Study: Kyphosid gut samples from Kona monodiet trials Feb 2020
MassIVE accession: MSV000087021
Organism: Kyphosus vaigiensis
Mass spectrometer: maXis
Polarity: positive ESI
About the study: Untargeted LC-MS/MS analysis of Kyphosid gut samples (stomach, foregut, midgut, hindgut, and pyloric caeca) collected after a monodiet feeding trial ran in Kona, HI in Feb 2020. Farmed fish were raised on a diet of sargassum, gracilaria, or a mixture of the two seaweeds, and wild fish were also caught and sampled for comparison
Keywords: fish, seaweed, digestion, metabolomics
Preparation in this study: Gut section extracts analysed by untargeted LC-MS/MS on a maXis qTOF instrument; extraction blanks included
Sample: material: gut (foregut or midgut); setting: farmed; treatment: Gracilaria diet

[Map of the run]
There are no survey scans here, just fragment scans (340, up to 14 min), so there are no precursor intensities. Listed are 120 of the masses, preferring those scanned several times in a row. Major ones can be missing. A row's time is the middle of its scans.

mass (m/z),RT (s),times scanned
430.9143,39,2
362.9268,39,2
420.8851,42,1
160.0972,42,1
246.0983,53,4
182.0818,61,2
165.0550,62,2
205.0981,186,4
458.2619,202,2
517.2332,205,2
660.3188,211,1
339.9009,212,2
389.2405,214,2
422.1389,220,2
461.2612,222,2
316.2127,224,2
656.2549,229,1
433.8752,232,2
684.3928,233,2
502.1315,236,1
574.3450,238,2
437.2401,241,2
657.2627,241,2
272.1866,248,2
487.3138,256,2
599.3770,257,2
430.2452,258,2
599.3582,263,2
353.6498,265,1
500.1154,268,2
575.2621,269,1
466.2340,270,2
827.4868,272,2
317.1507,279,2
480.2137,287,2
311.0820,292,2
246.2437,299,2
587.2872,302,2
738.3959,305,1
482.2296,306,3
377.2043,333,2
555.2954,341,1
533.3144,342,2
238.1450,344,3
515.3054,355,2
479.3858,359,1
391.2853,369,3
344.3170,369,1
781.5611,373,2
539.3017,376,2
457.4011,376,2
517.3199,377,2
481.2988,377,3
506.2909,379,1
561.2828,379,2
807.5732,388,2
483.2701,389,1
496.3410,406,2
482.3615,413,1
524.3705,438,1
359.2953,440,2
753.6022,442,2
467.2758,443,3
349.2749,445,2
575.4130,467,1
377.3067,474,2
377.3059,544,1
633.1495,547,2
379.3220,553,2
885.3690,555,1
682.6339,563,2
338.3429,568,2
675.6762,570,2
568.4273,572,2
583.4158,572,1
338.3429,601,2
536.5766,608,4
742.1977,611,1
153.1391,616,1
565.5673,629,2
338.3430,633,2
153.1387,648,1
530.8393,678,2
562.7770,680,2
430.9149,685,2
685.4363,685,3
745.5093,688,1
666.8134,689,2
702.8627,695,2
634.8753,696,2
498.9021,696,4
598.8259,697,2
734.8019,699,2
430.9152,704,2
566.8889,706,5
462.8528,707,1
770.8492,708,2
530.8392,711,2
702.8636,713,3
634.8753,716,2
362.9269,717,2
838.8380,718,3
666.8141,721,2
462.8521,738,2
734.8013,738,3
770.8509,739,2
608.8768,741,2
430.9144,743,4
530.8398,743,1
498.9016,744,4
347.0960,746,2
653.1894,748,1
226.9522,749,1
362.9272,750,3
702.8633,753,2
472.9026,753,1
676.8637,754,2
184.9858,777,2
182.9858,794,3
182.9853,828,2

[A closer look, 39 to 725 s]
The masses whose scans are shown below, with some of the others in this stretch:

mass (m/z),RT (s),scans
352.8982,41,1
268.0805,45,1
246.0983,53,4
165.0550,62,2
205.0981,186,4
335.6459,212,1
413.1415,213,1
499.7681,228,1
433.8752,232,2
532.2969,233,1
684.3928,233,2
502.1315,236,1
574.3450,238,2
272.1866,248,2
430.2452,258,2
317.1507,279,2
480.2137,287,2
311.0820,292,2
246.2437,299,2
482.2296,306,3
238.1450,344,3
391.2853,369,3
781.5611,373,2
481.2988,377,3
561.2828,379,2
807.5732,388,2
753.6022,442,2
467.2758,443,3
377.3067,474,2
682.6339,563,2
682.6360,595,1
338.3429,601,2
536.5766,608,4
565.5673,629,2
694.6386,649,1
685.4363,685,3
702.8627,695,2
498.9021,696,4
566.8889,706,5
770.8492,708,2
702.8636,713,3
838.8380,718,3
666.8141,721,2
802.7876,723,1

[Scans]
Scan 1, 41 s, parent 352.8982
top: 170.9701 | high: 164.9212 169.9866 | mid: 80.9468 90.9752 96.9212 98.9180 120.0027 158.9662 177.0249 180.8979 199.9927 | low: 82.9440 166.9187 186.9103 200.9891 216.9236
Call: Likely inorganic or metal-containing ion. A better scan would help confirm this. (p = 0.77)

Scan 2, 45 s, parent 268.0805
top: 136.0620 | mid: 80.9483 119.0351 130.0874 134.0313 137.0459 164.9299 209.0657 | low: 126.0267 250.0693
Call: Ion formula C10H15NNaO6+; adduct and structure open. This ion alone may not settle the call. Much of the strong signal is not assigned to this ion.

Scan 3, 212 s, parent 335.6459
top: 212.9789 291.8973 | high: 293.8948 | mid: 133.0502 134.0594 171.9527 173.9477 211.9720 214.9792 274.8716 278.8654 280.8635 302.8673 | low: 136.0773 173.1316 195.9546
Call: Likely inorganic or metal-containing ion. (p = 0.80)

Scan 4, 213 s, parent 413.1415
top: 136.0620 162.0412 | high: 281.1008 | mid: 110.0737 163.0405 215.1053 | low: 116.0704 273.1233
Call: Likely N6-Threonylcarbamoyladenosine, CC(O)C(NC(=O)Nc1ncnc2c1ncn2C1OC(CO)C(O)C1O)C(=O)O (C15H20N6O8, [M+H]+). (p = 0.75). Class: Purine nucleosides.
Assigned peaks:
162.0412: C6H4N5O+
136.0620: C5H6N5+ protonated adenine
116.0704: C5H10NO2+
Possible structures for C15H20N6O8 [M+H]+ (probability):
N6-Threonylcarbamoyladenosine, CC(O)C(NC(=O)Nc1ncnc2c1ncn2C1OC(CO)C(O)C1O)C(=O)O (0.75)
other (0.25)

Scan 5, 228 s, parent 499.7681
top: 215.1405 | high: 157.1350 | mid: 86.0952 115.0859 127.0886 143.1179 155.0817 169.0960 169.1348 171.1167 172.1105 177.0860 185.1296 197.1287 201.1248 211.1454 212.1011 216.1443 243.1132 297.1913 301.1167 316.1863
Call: Fragments with one fitting formula: 171.1167 C13H15+, 115.0859 C5H11N2O+. No formula scored well. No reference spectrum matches.

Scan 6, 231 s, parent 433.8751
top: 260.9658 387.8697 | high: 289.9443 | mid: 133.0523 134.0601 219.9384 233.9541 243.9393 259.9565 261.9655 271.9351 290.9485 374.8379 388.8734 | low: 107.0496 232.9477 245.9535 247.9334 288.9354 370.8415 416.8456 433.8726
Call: Ion formula C14H10BrClNO2S3+; adduct and structure open. (p = 1.00). Class: Carboxylic acids and derivatives.
Assigned peaks:
433.8726: precursor
387.8697: C13H8BrClNS3+ loss of CH2O2
374.8379: C12H5BrClOS3+ loss of C2H5NO
370.8415: C13H5BrClS3+ loss of CH5NO2
233.9541: C10H5BrNO+
134.0601: C8H8NO+

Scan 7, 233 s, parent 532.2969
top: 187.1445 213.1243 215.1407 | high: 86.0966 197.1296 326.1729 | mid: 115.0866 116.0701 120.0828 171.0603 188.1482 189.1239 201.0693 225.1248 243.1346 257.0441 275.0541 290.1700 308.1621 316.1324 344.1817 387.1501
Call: Likely formula C23H41N5O9 ([M+H]+, ion C23H42N5O9+). (p = 0.95).
Assigned peaks:
387.1501: C15H23N4O8+
344.1817: C15H26N3O6+
290.1700: C12H24N3O5+
275.0541: C14H11O6+
243.1346: C11H19N2O4+
225.1248: C11H17N2O3+
215.1407: C13H17N3+•
213.1243: C10H17N2O3+
201.0693: C16H9+
197.1296: C10H17N2O2+
189.1239: C8H17N2O3+
187.1445: C9H19N2O2+
171.0603: C3H11N2O6+
116.0701: C5H10NO2+
115.0866: C5H11N2O+
86.0966: C5H12N+

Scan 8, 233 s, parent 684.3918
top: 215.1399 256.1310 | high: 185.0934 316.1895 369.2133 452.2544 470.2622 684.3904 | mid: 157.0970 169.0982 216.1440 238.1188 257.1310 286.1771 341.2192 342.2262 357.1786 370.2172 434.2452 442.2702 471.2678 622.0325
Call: Likely formula C31H53N7O10 ([M+H]+, ion C31H54N7O10+). (p = 0.98). Class: Polypeptides.
Assigned peaks:
684.3904: precursor
470.2622: C21H36N5O7+
442.2702: C25H36N3O4+
434.2452: C14H36N5O10+
257.1310: C20H17+
238.1188: C11H16N3O3+
215.1399: C10H19N2O3+
185.0934: C8H13N2O3+
169.0982: C8H13N2O2+
157.0970: C7H13N2O2+

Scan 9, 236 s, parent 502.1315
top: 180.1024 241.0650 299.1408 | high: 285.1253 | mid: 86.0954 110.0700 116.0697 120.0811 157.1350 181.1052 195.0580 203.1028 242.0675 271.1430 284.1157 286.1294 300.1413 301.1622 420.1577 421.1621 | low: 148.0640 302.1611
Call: Fragments with one fitting formula: 120.0811 C8H10N+, 116.0697 C5H10NO2+, 86.0954 C5H12N+. No formula scored well. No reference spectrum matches.

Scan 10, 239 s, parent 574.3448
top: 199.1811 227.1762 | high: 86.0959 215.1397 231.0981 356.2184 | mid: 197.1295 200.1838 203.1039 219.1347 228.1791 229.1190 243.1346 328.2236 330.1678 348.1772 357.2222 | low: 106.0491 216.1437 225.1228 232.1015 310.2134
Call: Likely formula C26H47N5O9 ([M+H]+, ion C26H48N5O9+). (p = 1.00).
Assigned peaks:
356.2184: C17H30N3O5+
348.1772: C14H26N3O7+
328.2236: C16H30N3O4+
310.2134: C16H28N3O3+
243.1346: C11H19N2O4+
231.0981: C9H15N2O5+
229.1190: C10H17N2O4+
227.1762: C12H23N2O2+
225.1228: C11H17N2O3+
219.1347: C9H19N2O4+
215.1397: C10H19N2O3+
203.1039: C8H15N2O4+
199.1811: C11H23N2O+
197.1295: C10H17N2O2+
106.0491: C3H8NO3+
86.0959: C5H12N+

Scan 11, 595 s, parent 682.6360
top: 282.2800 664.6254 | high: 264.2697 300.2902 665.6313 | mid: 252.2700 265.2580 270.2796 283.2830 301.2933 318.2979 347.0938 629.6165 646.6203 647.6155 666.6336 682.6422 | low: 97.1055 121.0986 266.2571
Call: Tentatively the lipid Cer 42:1;O4 (C42H83NO5, [M+H]+). (p = 0.52).
Assigned peaks:
682.6422: precursor
664.6254: C42H82NO4+ loss of H2O
300.2902: C18H38NO2+
282.2800: C18H36NO+
270.2796: C17H36NO+
264.2697: C18H34N+
252.2700: C17H34N+

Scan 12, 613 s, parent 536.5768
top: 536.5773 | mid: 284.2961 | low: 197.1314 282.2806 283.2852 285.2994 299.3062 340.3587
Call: Tentatively N-octadecyloctadecanamide, CCCCCCCCCCCCCCCCCCNC(=O)CCCCCCCCCCCCCCCCC or a related isomer (C36H73NO, [M+H]+). (p = 0.66).
Assigned peaks:
536.5773: precursor
340.3587: C22H46NO+
284.2961: C18H38NO+
282.2806: C18H36NO+

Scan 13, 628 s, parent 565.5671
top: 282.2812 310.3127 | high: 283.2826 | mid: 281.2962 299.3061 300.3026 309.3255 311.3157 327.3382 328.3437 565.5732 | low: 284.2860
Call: [M+H]+ of C36H72N2O2; probably N-[2-(hexadecanoylamino)ethyl]octadecanamide, CCCCCCCCCCCCCCCCCC(=O)NCCNC(=O)CCCCCCCCCCCCCCC or a near isomer. (p = 0.73). Class: Fatty Acyls.
Assigned peaks:
565.5732: precursor
327.3382: C20H43N2O+
310.3127: C20H40NO+
309.3255: C20H41N2+
299.3061: C18H39N2O+
282.2812: C18H36NO+
281.2962: C18H37N2+

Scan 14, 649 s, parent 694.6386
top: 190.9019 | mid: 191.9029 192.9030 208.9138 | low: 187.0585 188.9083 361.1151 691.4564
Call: Likely inorganic or metal-containing ion. (p = 0.80)

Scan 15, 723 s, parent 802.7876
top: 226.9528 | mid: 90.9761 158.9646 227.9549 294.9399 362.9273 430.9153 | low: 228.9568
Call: Probably not a sample metabolite as such: salt cluster ion, C9H13O20Cl2Na11K+. (p = 0.68)

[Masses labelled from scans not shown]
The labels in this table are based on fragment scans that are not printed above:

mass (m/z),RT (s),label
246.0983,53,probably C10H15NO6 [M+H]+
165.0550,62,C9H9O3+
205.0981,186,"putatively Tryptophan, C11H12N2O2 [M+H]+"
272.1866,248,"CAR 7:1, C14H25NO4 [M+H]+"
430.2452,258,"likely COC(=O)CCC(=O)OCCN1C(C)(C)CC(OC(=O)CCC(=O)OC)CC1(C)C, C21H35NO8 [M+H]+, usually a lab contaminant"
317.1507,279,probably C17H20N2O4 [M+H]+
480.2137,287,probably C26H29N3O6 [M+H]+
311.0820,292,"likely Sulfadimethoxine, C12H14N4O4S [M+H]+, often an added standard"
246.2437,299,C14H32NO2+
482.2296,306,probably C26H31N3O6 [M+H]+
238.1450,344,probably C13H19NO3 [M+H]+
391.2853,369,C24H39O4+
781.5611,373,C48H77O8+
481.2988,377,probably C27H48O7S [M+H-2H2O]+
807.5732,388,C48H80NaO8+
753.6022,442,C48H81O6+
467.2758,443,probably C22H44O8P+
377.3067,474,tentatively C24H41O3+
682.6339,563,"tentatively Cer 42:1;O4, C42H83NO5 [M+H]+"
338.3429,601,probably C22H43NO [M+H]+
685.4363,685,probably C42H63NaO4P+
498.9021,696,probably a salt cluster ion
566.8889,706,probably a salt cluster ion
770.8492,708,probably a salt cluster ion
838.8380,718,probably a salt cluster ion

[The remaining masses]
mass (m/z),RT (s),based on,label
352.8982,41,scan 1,probably an inorganic or metal-containing ion
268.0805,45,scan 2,probably C10H15NNaO6+ (the spectrum may be mixed)
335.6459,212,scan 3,probably an inorganic or metal-containing ion
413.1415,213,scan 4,"likely N6-Threonylcarbamoyladenosine, C15H20N6O8 [M+H]+"
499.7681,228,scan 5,unassigned
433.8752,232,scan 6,C14H10BrClNO2S3+
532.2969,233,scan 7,probably C23H41N5O9 [M+H]+
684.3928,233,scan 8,probably C31H53N7O10 [M+H]+
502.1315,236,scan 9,unassigned
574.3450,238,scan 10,probably C26H47N5O9 [M+H]+
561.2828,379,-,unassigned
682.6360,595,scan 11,"tentatively Cer 42:1;O4, C42H83NO5 [M+H]+"
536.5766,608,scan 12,"tentatively N-octadecyloctadecanamide or an isomer, C36H73NO [M+H]+, usually a lab contaminant"
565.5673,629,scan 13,"likely N-[2-(hexadecanoylamino)ethyl]octadecanamide or an isomer, C36H72N2O2 [M+H]+, usually a lab contaminant"
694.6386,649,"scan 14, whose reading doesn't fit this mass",unassigned
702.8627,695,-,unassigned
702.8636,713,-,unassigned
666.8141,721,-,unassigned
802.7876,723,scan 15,probably a salt cluster ion